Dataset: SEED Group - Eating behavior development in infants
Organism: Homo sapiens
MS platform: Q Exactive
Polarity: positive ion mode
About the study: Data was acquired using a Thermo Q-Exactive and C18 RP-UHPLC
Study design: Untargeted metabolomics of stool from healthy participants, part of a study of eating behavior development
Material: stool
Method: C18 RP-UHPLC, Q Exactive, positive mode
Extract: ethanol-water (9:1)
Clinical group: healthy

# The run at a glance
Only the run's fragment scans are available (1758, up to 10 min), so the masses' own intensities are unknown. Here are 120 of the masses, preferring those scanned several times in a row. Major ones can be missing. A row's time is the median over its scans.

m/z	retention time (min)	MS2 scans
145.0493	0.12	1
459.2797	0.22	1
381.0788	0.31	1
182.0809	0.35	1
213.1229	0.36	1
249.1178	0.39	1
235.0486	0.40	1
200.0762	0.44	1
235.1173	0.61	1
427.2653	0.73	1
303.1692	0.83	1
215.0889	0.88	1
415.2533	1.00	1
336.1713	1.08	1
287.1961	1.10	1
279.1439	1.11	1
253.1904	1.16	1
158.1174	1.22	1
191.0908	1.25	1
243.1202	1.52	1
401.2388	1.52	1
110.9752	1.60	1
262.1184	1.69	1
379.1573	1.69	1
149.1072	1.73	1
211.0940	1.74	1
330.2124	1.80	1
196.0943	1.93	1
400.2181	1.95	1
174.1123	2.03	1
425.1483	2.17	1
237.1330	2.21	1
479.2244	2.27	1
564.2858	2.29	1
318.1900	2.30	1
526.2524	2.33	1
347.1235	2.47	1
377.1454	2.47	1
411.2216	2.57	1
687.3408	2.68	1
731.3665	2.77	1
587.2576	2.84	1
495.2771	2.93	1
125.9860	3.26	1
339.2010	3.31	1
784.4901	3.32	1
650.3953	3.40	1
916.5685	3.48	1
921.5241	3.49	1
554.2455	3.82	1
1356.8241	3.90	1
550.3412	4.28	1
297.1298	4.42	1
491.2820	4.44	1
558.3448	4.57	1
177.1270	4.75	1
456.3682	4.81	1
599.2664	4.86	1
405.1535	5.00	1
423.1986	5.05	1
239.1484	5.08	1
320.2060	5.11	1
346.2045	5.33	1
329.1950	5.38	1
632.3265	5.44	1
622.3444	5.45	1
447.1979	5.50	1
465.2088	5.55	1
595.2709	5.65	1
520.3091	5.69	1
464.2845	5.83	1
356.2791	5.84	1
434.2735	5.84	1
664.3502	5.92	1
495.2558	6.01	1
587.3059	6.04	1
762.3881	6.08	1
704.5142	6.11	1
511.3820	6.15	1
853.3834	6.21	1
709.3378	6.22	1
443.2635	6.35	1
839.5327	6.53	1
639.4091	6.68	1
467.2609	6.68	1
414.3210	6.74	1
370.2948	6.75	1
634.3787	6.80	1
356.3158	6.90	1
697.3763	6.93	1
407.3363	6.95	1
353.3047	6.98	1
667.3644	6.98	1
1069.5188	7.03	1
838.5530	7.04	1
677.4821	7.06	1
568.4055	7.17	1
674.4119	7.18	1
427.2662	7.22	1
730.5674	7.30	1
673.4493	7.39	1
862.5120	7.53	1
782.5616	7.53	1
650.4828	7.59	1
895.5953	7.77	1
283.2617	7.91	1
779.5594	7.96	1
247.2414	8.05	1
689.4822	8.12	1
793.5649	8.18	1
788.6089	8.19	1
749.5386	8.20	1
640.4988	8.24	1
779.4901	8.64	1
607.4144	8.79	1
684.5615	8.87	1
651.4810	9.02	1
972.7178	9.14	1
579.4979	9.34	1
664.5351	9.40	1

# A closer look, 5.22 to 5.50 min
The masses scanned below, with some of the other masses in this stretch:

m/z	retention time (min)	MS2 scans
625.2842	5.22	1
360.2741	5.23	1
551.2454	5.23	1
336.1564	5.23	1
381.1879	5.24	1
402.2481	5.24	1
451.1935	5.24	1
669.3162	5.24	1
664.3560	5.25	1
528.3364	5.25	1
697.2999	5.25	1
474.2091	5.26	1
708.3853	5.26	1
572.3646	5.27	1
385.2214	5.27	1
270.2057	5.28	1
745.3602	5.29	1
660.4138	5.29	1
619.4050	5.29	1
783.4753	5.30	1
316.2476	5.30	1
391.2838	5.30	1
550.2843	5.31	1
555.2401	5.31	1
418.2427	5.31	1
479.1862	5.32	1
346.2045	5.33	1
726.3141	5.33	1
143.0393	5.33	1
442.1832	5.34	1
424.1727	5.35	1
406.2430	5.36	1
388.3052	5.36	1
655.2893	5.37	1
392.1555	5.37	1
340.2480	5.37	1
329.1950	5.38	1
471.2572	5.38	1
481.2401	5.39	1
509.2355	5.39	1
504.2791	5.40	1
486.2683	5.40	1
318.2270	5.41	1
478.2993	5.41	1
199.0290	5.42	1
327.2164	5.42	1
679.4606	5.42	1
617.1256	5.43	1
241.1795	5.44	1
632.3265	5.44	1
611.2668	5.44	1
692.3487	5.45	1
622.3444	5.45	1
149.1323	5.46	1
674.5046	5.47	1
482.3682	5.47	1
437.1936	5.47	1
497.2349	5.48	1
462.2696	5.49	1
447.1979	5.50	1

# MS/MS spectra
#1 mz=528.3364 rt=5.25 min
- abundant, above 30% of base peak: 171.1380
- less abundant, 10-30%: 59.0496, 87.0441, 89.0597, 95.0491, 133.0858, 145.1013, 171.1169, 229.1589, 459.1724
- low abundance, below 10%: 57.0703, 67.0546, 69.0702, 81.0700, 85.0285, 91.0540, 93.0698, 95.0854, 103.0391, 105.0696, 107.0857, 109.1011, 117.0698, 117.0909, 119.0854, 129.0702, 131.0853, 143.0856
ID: Ion formula probably C24H50NO11+. This ion alone may not settle the call.
Peak formulas, by exact mass:
m/z 57.0703 C4H9+
m/z 59.0496 C3H7O+
m/z 67.0546 C5H7+
m/z 69.0702 C5H9+
m/z 81.0700 C6H9+
m/z 85.0285 C4H5O2+
m/z 87.0441 C4H7O2+
m/z 89.0597 C4H9O2+
m/z 91.0540 C7H7+
m/z 93.0698 C7H9+
m/z 95.0491 C6H7O+
m/z 95.0854 C7H11+
m/z 103.0391 C4H7O3+
m/z 105.0696 C8H9+
m/z 107.0857 C8H11+
m/z 109.1011 C8H13+
m/z 117.0698 C9H9+
m/z 117.0909 C6H13O2+
m/z 119.0854 C9H11+
m/z 129.0702 C10H9+
m/z 131.0853 C10H11+
m/z 143.0856 C11H11+
m/z 145.1013 C11H13+
m/z 171.1169 C13H15+
m/z 171.1380 C10H19O2+
m/z 229.1589 C16H21O+

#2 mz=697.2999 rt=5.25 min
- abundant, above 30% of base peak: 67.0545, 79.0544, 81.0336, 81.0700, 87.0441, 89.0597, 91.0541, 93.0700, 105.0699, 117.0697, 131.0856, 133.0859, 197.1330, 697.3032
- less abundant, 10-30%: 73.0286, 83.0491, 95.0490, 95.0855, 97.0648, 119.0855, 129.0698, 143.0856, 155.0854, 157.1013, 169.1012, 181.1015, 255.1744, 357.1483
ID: Ranked ion formulas (unconfirmed): C41H45O10+ 0.58; C29H49N2O17+ 0.27. The first would be C41H44O10 as [M+H]+. Under C41H45O10+: peaks explained: 357.1483 C24H21O3+, 255.1744 C18H23O+, 197.1330 C15H17+, 181.1015 C14H13+, 169.1012 C13H13+, 157.1013 C12H13+, 155.0854 C12H11+, 143.0856 C11H11+, 131.0856 C10H11+, 129.0698 C10H9+, 119.0855 C9H11+, 117.0697 C9H9+, 105.0699 C8H9+, 97.0648 C6H9O+, 95.0855 C7H11+, 95.0490 C6H7O+, 93.0700 C7H9+, 91.0541 C7H7+, 87.0441 C4H7O2+, 83.0491 C5H7O+, 81.0700 C6H9+, 81.0336 C5H5O+, 79.0544 C6H7+, 73.0286 C3H5O2+, 67.0545 C5H7+.

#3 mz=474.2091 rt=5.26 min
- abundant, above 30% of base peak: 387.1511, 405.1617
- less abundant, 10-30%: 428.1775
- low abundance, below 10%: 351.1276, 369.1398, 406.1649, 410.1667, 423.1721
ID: Ranked ion formulas (unconfirmed): C18H37NO11P+ 0.13.

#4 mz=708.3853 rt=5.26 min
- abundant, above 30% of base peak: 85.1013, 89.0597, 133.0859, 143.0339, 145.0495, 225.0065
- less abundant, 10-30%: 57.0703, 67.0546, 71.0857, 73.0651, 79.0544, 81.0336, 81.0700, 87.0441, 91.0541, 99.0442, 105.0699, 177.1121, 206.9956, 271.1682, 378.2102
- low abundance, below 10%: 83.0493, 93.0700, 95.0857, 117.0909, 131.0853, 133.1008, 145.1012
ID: Small ions: 145.1012 C11H13+, 145.0495 C6H9O4+, 143.0339 C6H7O4+, 131.0853 C10H11+, 117.0909 C6H13O2+, 105.0699 C8H9+, 99.0442 C5H7O2+, 95.0857 C7H11+, 93.0700 C7H9+, 91.0541 C7H7+, 89.0597 C4H9O2+, 87.0441 C4H7O2+, 85.1013 C6H13+, 83.0493 C5H7O+, 81.0700 C6H9+, 81.0336 C5H5O+, 79.0544 C6H7+, 73.0651 C4H9O+, 71.0857 C5H11+, 67.0546 C5H7+, 57.0703 C4H9+.

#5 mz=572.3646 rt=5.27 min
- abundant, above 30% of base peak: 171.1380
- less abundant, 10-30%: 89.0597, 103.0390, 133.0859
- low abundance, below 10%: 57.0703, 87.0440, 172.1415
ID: C26H54NO12+; most likely C26H50O12 as [M+NH4]+. No structure assigned. Class: Carboxylic acids and derivatives.
Peak formulas, by exact mass:
m/z 57.0703 C4H9+
m/z 87.0440 C4H7O2+
m/z 89.0597 C4H9O2+
m/z 103.0390 C4H7O3+
m/z 171.1380 C10H19O2+
Structure candidates for C26H50O12 [M+NH4]+, most likely first:
CCCCCCCC(=O)OCCOCCOCCOCCOCCOCCOCCOCCOCC(=O)O 46%
CCCCC(CC)C(=O)OCCOCCOCCOCCOCCOCCOCCOCCOCC(=O)O 10%
something else 44%

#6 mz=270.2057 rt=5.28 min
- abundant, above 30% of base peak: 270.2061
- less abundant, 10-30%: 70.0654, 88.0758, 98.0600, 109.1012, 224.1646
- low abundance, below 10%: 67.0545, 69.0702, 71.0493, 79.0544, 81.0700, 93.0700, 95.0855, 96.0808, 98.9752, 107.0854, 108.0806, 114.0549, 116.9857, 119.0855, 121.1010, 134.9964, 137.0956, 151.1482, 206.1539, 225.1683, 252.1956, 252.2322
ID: Ion formula C15H28NO3+; adduct and structure open.
Peak formulas, by exact mass:
m/z 67.0545 C5H7+
m/z 69.0702 C5H9+
m/z 70.0654 C4H8N+
m/z 71.0493 C4H7O+
m/z 79.0544 C6H7+
m/z 81.0700 C6H9+
m/z 88.0758 C4H10NO+
m/z 93.0700 C7H9+
m/z 95.0855 C7H11+
m/z 96.0808 C6H10N+
m/z 98.0600 C5H8NO+
m/z 107.0854 C8H11+
m/z 108.0806 C7H10N+
m/z 109.1012 C8H13+
m/z 114.0549 C5H8NO2+
m/z 119.0855 C9H11+
m/z 121.1010 C9H13+
m/z 137.0956 C9H13O+
m/z 151.1482 C11H19+
m/z 206.1539 C13H20NO+
m/z 224.1646 C13H22NO2+
m/z 252.1956 C15H26NO2+
m/z 270.2061 precursor

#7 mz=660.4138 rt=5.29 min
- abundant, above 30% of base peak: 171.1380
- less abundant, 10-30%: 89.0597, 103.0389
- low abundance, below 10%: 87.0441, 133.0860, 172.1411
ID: Likely CCCCCCCC(=O)OCCOCCOCCOCCOCCOCCOCCOCCOCCOCCOCC(=O)O (C30H58O14, [M+NH4]+). Class: Carboxylic acids and derivatives.
Peak formulas, by exact mass:
m/z 87.0441 C4H7O2+
m/z 89.0597 C4H9O2+
m/z 103.0389 C4H7O3+
m/z 171.1380 C10H19O2+
Structure candidates for C30H58O14 [M+NH4]+, most likely first:
CCCCCCCC(=O)OCCOCCOCCOCCOCCOCCOCCOCCOCCOCCOCC(=O)O 71%
something else 29%

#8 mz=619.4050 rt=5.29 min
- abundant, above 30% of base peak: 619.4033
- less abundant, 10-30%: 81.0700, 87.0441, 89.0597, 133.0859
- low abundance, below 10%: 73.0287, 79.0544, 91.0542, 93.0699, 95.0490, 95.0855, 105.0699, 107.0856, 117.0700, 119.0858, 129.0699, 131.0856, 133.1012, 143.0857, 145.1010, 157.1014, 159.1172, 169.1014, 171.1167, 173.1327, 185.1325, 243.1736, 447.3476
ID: Ion formula probably C30H60NaO11+. This ion alone may not settle the call.
Peak formulas, by exact mass:
m/z 73.0287 C3H5O2+
m/z 79.0544 C6H7+
m/z 81.0700 C6H9+
m/z 87.0441 C4H7O2+
m/z 89.0597 C4H9O2+
m/z 91.0542 C7H7+
m/z 93.0699 C7H9+
m/z 95.0490 C6H7O+
m/z 95.0855 C7H11+
m/z 105.0699 C8H9+
m/z 107.0856 C8H11+
m/z 117.0700 C9H9+
m/z 119.0858 C9H11+
m/z 129.0699 C10H9+
m/z 131.0856 C10H11+
m/z 143.0857 C11H11+
m/z 145.1010 C11H13+
m/z 157.1014 C12H13+
m/z 159.1172 C12H15+
m/z 169.1014 C13H13+
m/z 171.1167 C13H15+
m/z 173.1327 C13H17+
m/z 185.1325 C14H17+
m/z 243.1736 C17H23O+
m/z 447.3476 C28H47O4+
m/z 619.4033 precursor

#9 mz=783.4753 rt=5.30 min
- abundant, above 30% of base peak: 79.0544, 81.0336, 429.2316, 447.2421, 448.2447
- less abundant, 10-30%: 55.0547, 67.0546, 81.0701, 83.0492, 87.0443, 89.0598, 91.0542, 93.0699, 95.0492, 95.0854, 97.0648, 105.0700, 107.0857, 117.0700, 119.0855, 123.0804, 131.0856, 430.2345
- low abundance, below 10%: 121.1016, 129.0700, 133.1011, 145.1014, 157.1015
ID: Small ions: 157.1015 C12H13+, 145.1014 C11H13+, 131.0856 C10H11+, 129.0700 C10H9+, 123.0804 C8H11O+, 121.1016 C9H13+, 119.0855 C9H11+, 117.0700 C9H9+, 107.0857 C8H11+, 105.0700 C8H9+, 97.0648 C6H9O+, 95.0854 C7H11+, 95.0492 C6H7O+, 93.0699 C7H9+, 91.0542 C7H7+, 89.0598 C4H9O2+, 87.0443 C4H7O2+, 83.0492 C5H7O+, 81.0701 C6H9+, 81.0336 C5H5O+, 79.0544 C6H7+, 67.0546 C5H7+, 55.0547 C4H7+.

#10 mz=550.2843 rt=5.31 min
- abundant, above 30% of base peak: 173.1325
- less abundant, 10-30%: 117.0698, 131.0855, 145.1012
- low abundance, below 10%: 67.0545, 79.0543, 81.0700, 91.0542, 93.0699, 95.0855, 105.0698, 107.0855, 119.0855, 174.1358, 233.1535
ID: C25H44NO12+; most likely C25H40O12 as [M+NH4]+. No structure assigned.
Peak formulas, by exact mass:
m/z 67.0545 C5H7+
m/z 79.0543 C6H7+
m/z 81.0700 C6H9+
m/z 91.0542 C7H7+
m/z 93.0699 C7H9+
m/z 95.0855 C7H11+
m/z 105.0698 C8H9+
m/z 107.0855 C8H11+
m/z 117.0698 C9H9+
m/z 119.0855 C9H11+
m/z 131.0855 C10H11+
m/z 145.1012 C11H13+
m/z 173.1325 C13H17+
m/z 233.1535 C15H21O2+

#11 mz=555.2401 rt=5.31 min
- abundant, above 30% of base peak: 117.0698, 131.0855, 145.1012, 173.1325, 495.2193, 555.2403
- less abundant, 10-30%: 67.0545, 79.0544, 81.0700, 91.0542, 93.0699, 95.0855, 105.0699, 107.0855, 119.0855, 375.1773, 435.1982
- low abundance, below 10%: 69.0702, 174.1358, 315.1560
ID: Comes out with scan 10, and together they fit one molecule, C25H40O12, as [M+NH4]+ there and [M+Na]+ here. The ion is then C25H40NaO12+.
Peak formulas, by exact mass:
m/z 67.0545 C5H7+
m/z 69.0702 C5H9+
m/z 79.0544 C6H7+
m/z 81.0700 C6H9+
m/z 91.0542 C7H7+
m/z 93.0699 C7H9+
m/z 95.0855 C7H11+
m/z 105.0699 C8H9+
m/z 107.0855 C8H11+
m/z 117.0698 C9H9+
m/z 119.0855 C9H11+
m/z 131.0855 C10H11+
m/z 145.1012 C11H13+
m/z 173.1325 C13H17+
m/z 315.1560 C17H24NaO4+
m/z 375.1773 C19H28NaO6+
m/z 435.1982 C21H32NaO8+
m/z 495.2193 C23H36NaO10+
m/z 555.2403 precursor

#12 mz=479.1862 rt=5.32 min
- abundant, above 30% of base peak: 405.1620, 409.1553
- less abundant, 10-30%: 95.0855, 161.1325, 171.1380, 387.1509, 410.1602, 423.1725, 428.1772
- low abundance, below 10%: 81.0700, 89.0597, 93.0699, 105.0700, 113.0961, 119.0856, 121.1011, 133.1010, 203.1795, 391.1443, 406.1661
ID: Small ions: 171.1380 C10H19O2+, 161.1325 C12H17+, 121.1011 C9H13+, 119.0856 C9H11+, 113.0961 C7H13O+, 95.0855 C7H11+, 93.0699 C7H9+, 89.0597 C4H9O2+, 81.0700 C6H9+.

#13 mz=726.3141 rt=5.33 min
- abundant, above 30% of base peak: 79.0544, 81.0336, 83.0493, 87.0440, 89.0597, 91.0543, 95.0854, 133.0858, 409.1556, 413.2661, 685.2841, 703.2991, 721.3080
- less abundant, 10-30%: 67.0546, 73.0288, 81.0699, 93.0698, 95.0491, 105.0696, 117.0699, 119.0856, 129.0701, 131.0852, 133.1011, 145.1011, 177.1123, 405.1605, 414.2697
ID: Small ions: 145.1011 C11H13+, 131.0852 C10H11+, 129.0701 C10H9+, 119.0856 C9H11+, 117.0699 C9H9+, 105.0696 C8H9+, 95.0854 C7H11+, 95.0491 C6H7O+, 93.0698 C7H9+, 91.0543 C7H7+, 89.0597 C4H9O2+, 87.0440 C4H7O2+, 83.0493 C5H7O+, 81.0699 C6H9+, 81.0336 C5H5O+, 79.0544 C6H7+, 73.0288 C3H5O2+, 67.0546 C5H7+.

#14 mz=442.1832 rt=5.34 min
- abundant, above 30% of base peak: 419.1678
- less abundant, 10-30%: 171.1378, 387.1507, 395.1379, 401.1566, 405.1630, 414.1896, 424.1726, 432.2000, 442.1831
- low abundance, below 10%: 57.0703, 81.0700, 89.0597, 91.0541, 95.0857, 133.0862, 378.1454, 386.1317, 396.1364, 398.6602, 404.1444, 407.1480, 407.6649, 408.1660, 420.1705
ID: Neutral losses: H2O to 424.1726, CO to 414.1896. Small ions: 171.1378 C10H19O2+, 91.0541 C7H7+, 89.0597 C4H9O2+, 81.0700 C6H9+, 57.0703 C4H9+.

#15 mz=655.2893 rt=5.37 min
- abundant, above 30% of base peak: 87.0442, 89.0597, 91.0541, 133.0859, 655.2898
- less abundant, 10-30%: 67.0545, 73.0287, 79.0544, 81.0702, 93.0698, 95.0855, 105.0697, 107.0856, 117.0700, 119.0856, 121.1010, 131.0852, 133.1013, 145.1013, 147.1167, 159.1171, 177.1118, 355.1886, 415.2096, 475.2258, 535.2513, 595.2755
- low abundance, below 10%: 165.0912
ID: Neutral losses: C6H12O6 to 475.2258. Small ions: 165.0912 C10H13O2+, 159.1171 C12H15+, 147.1167 C11H15+, 145.1013 C11H13+, 131.0852 C10H11+, 121.1010 C9H13+, 119.0856 C9H11+, 117.0700 C9H9+, 107.0856 C8H11+, 105.0697 C8H9+, 95.0855 C7H11+, 93.0698 C7H9+, 91.0541 C7H7+, 89.0597 C4H9O2+, 87.0442 C4H7O2+, 81.0702 C6H9+, 79.0544 C6H7+, 73.0287 C3H5O2+, 67.0545 C5H7+.

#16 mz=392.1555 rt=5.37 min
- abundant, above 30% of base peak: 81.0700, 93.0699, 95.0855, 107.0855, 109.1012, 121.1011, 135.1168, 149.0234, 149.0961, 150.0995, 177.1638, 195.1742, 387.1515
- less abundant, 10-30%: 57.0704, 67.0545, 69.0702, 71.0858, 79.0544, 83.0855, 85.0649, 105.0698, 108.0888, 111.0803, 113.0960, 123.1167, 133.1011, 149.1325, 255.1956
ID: Small ions: 149.1325 C11H17+, 149.0961 C10H13O+, 135.1168 C10H15+, 123.1167 C9H15+, 121.1011 C9H13+, 113.0960 C7H13O+, 111.0803 C7H11O+, 109.1012 C8H13+, 107.0855 C8H11+, 105.0698 C8H9+, 95.0855 C7H11+, 93.0699 C7H9+, 85.0649 C5H9O+, 83.0855 C6H11+, 81.0700 C6H9+, 79.0544 C6H7+, 71.0858 C5H11+, 69.0702 C5H9+, 67.0545 C5H7+, 57.0704 C4H9+. Ranked ion formulas (unconfirmed): C16H26NO10+ 0.40.

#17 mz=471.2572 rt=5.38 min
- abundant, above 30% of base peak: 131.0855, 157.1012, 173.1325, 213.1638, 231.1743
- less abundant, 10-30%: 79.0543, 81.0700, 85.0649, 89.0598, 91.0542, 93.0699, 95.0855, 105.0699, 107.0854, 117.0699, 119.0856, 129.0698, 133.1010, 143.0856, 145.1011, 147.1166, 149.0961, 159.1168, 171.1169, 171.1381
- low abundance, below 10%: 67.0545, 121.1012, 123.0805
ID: Ion formula probably C24H39O9+.
Peak formulas, by exact mass:
m/z 67.0545 C5H7+
m/z 79.0543 C6H7+
m/z 81.0700 C6H9+
m/z 85.0649 C5H9O+
m/z 89.0598 C4H9O2+
m/z 91.0542 C7H7+
m/z 93.0699 C7H9+
m/z 95.0855 C7H11+
m/z 105.0699 C8H9+
m/z 107.0854 C8H11+
m/z 117.0699 C9H9+
m/z 119.0856 C9H11+
m/z 121.1012 C9H13+
m/z 123.0805 C8H11O+
m/z 129.0698 C10H9+
m/z 131.0855 C10H11+
m/z 143.0856 C11H11+
m/z 145.1011 C11H13+
m/z 147.1166 C11H15+
m/z 149.0961 C10H13O+
m/z 157.1012 C12H13+
m/z 159.1168 C12H15+
m/z 171.1169 C13H15+
m/z 171.1381 C10H19O2+
m/z 173.1325 C13H17+
m/z 213.1638 C16H21+
m/z 231.1743 C16H23O+

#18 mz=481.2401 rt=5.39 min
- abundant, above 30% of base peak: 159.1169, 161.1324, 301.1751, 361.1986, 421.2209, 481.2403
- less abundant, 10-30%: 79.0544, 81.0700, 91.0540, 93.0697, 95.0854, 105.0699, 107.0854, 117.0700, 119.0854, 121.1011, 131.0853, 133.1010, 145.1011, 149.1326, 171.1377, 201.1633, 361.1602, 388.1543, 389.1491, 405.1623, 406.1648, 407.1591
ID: Ion formula probably C23H38NaO9+.
Peak formulas, by exact mass:
m/z 79.0544 C6H7+
m/z 81.0700 C6H9+
m/z 91.0540 C7H7+
m/z 93.0697 C7H9+
m/z 95.0854 C7H11+
m/z 105.0699 C8H9+
m/z 107.0854 C8H11+
m/z 117.0700 C9H9+
m/z 119.0854 C9H11+
m/z 121.1011 C9H13+
m/z 131.0853 C10H11+
m/z 145.1011 C11H13+
m/z 149.1326 C11H17+
m/z 159.1169 C12H15+
m/z 161.1324 C12H17+
m/z 171.1377 C10H19O2+
m/z 201.1633 C15H21+
m/z 361.1986 C19H30NaO5+
m/z 481.2403 precursor

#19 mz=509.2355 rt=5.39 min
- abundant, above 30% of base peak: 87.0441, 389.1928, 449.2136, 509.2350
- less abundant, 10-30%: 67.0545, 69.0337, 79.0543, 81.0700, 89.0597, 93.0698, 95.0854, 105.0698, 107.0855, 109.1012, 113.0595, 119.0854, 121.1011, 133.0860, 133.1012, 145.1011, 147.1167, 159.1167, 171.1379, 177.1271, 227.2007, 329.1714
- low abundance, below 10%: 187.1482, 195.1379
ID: C24H38NaO10+; most likely C24H38O10 as [M+Na]+. No structure assigned.
Peak formulas, by exact mass:
m/z 67.0545 C5H7+
m/z 69.0337 C4H5O+
m/z 79.0543 C6H7+
m/z 81.0700 C6H9+
m/z 87.0441 C4H7O2+
m/z 89.0597 C4H9O2+
m/z 93.0698 C7H9+
m/z 95.0854 C7H11+
m/z 105.0698 C8H9+
m/z 107.0855 C8H11+
m/z 109.1012 C8H13+
m/z 113.0595 C6H9O2+
m/z 119.0854 C9H11+
m/z 121.1011 C9H13+
m/z 145.1011 C11H13+
m/z 147.1167 C11H15+
m/z 159.1167 C12H15+
m/z 171.1379 C10H19O2+
m/z 177.1271 C12H17O+
m/z 187.1482 C14H19+
m/z 195.1379 C12H19O2+
m/z 227.2007 C14H27O2+
m/z 329.1714 C18H26NaO4+
m/z 389.1928 C20H30NaO6+
m/z 449.2136 C22H34NaO8+
m/z 509.2350 precursor

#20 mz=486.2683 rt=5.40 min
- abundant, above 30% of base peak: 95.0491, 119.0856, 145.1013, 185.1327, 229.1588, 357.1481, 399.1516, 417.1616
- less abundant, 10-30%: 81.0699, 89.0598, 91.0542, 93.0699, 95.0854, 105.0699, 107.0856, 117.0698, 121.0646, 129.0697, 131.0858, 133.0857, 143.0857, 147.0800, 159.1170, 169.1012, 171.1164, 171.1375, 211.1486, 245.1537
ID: C24H40NO9+; most likely C24H36O9 as [M+NH4]+. No structure assigned.
Peak formulas, by exact mass:
m/z 81.0699 C6H9+
m/z 89.0598 C4H9O2+
m/z 91.0542 C7H7+
m/z 93.0699 C7H9+
m/z 95.0491 C6H7O+
m/z 95.0854 C7H11+
m/z 105.0699 C8H9+
m/z 107.0856 C8H11+
m/z 117.0698 C9H9+
m/z 119.0856 C9H11+
m/z 121.0646 C8H9O+
m/z 129.0697 C10H9+
m/z 131.0858 C10H11+
m/z 143.0857 C11H11+
m/z 145.1013 C11H13+
m/z 147.0800 C10H11O+
m/z 159.1170 C12H15+
m/z 169.1012 C13H13+
m/z 171.1164 C13H15+
m/z 171.1375 C10H19O2+
m/z 185.1327 C14H17+
m/z 211.1486 C16H19+
m/z 229.1588 C16H21O+
m/z 245.1537 C16H21O2+

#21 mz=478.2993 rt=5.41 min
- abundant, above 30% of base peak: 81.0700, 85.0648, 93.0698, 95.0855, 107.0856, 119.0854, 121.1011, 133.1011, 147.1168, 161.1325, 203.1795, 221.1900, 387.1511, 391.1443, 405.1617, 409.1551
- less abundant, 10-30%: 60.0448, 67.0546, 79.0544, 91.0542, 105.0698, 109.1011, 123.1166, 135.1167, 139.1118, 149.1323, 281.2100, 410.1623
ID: Ion formula probably C23H44NO9+. A better scan would help confirm this.
Peak formulas, by exact mass:
m/z 67.0546 C5H7+
m/z 79.0544 C6H7+
m/z 81.0700 C6H9+
m/z 85.0648 C5H9O+
m/z 91.0542 C7H7+
m/z 93.0698 C7H9+
m/z 95.0855 C7H11+
m/z 105.0698 C8H9+
m/z 107.0856 C8H11+
m/z 109.1011 C8H13+
m/z 119.0854 C9H11+
m/z 121.1011 C9H13+
m/z 123.1166 C9H15+
m/z 135.1167 C10H15+
m/z 139.1118 C9H15O+
m/z 147.1168 C11H15+
m/z 149.1323 C11H17+
m/z 161.1325 C12H17+
m/z 203.1795 C15H23+
m/z 221.1900 C15H25O+
m/z 281.2100 C17H29O3+

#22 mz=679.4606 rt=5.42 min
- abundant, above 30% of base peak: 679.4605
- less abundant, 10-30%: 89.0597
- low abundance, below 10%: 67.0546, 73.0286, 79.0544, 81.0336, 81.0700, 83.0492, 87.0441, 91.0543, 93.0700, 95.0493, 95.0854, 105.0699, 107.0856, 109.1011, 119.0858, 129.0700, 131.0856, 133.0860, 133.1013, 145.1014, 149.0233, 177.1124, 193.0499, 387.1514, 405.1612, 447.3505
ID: Ion formula probably C33H68NaO12+. This ion alone may not settle the call.
Peak formulas, by exact mass:
m/z 67.0546 C5H7+
m/z 73.0286 C3H5O2+
m/z 79.0544 C6H7+
m/z 81.0336 C5H5O+
m/z 81.0700 C6H9+
m/z 83.0492 C5H7O+
m/z 87.0441 C4H7O2+
m/z 89.0597 C4H9O2+
m/z 91.0543 C7H7+
m/z 93.0700 C7H9+
m/z 95.0493 C6H7O+
m/z 95.0854 C7H11+
m/z 105.0699 C8H9+
m/z 107.0856 C8H11+
m/z 109.1011 C8H13+
m/z 119.0858 C9H11+
m/z 129.0700 C10H9+
m/z 131.0856 C10H11+
m/z 145.1014 C11H13+
m/z 149.0233 C8H5O3+
m/z 177.1124 C8H17O4+
m/z 193.0499 C10H9O4+
m/z 679.4605 precursor

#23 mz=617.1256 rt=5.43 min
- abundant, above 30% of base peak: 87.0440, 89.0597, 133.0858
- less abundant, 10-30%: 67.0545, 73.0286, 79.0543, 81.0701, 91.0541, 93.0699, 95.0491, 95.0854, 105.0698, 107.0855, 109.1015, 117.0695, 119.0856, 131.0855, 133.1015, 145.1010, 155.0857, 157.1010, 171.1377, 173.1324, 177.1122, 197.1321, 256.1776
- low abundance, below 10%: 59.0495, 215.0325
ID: [M+Na]+ of C30H26O13; best candidate, uncertain: O=C(O)c1ccc(C(=O)OCCOC(=O)c2ccc(C(=O)OCCOC(=O)c3ccc(C(=O)OCCO)cc3)cc2)cc1. This ion alone may not settle the call.
Peak formulas, by exact mass:
m/z 59.0495 C3H7O+
m/z 67.0545 C5H7+
m/z 73.0286 C3H5O2+
m/z 79.0543 C6H7+
m/z 81.0701 C6H9+
m/z 87.0440 C4H7O2+
m/z 89.0597 C4H9O2+
m/z 91.0541 C7H7+
m/z 93.0699 C7H9+
m/z 95.0491 C6H7O+
m/z 95.0854 C7H11+
m/z 105.0698 C8H9+
m/z 107.0855 C8H11+
m/z 109.1015 C8H13+
m/z 117.0695 C9H9+
m/z 119.0856 C9H11+
m/z 131.0855 C10H11+
m/z 145.1010 C11H13+
m/z 155.0857 C12H11+
m/z 157.1010 C12H13+
m/z 173.1324 C13H17+
m/z 197.1321 C15H17+

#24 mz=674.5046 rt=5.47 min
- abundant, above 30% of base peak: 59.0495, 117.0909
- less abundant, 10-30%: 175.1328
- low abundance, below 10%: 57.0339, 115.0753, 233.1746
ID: Best structure, with high confidence: PPG (11), CC(O)COC(C)COC(C)COC(C)COC(C)COC(C)COC(C)COC(C)COC(C)COC(C)COC(C)CO (C33H68O12, [M+NH4]+). Class: Organooxygen compounds.
Peak formulas, by exact mass:
m/z 57.0339 C3H5O+
m/z 59.0495 C3H7O+
m/z 115.0753 C6H11O2+
m/z 117.0909 C6H13O2+
m/z 175.1328 C9H19O3+
m/z 233.1746 C12H25O4+
Structure candidates for C33H68O12 [M+NH4]+, most likely first:
PPG (11), CC(O)COC(C)COC(C)COC(C)COC(C)COC(C)COC(C)COC(C)COC(C)COC(C)COC(C)CO 94%
something else 6%

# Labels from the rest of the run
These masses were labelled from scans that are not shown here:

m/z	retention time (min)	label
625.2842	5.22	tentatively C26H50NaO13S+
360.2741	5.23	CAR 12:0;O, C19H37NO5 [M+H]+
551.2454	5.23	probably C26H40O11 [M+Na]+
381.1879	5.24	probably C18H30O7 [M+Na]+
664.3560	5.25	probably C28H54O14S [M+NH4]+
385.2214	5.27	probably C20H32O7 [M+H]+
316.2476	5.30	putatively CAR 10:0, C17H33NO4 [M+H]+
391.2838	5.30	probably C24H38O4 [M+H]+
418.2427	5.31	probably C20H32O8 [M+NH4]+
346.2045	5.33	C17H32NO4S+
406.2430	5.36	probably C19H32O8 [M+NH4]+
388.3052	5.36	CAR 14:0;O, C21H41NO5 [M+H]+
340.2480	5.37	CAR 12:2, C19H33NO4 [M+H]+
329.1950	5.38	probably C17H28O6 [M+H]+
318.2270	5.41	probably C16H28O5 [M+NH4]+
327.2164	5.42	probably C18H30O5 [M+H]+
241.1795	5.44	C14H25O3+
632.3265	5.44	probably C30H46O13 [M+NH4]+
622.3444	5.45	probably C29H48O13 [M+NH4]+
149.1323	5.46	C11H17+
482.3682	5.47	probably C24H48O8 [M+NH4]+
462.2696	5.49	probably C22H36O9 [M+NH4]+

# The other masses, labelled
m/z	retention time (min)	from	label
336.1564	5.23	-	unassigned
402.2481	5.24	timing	probably [M+NH4]+ of the molecule that gives 385.2214 (C20H32O7)
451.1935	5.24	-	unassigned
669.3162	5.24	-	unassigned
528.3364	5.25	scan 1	tentatively C24H50NO11+
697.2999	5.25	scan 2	unassigned
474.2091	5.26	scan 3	unassigned
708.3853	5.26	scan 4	unassigned
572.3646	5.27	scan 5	probably C26H50O12 [M+NH4]+
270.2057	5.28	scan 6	C15H28NO3+
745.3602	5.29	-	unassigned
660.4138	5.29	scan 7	likely CCCCCCCC(=O)OCCOCCOCCOCCOCCOCCOCCOCCOCCOCCOCC(=O)O, C30H58O14 [M+NH4]+, usually a lab contaminant
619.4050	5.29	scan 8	tentatively C30H60NaO11+
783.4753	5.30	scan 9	unassigned
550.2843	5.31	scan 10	probably C25H40O12 [M+NH4]+
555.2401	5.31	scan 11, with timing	probably [M+Na]+ of the molecule that gives 550.2843 (C25H40O12)
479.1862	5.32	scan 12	unassigned
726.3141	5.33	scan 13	unassigned
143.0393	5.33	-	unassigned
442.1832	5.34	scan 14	unassigned
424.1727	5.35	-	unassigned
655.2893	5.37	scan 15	unassigned
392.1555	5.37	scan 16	unassigned
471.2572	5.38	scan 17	tentatively C24H39O9+
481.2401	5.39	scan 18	tentatively C23H38NaO9+
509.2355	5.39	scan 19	probably C24H38O10 [M+Na]+
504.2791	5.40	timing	probably [M+NH4]+ of the molecule that gives 509.2355 (C24H38O10)
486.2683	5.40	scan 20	probably C24H36O9 [M+NH4]+
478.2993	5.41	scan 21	tentatively C23H44NO9+
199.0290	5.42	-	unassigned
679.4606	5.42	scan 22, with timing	probably [M+Na]+ of the molecule that gives 674.5046 (PPG (11)), usually a lab contaminant
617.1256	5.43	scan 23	tentatively O=C(O)c1ccc(C(=O)OCCOC(=O)c2ccc(C(=O)OCCOC(=O)c3ccc(C(=O)OCCO)cc3)cc2)cc1, C30H26O13 [M+Na]+, usually a lab contaminant
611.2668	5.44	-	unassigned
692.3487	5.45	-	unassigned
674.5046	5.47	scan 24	PPG (11), C33H68O12 [M+NH4]+, usually a lab contaminant
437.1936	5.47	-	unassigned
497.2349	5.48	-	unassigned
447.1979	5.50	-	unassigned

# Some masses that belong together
- At 5.27 min, 2 masses probably come from one molecule, C20H32O7: 385.2214 [M+H]+ and 402.2481 [M+NH4]+.
- At 5.31 min, 2 masses probably come from one molecule, C25H40O12: 550.2843 [M+NH4]+ and 555.2401 [M+Na]+.
- At 5.39 min, 2 masses probably come from one molecule, C24H38O10: 509.2355 [M+Na]+ and 504.2791 [M+NH4]+.
- At 5.47 min, 2 masses probably come from one molecule, PPG (11) (C33H68O12), usually a lab contaminant: 674.5046 [M+NH4]+ and 679.4606 [M+Na]+.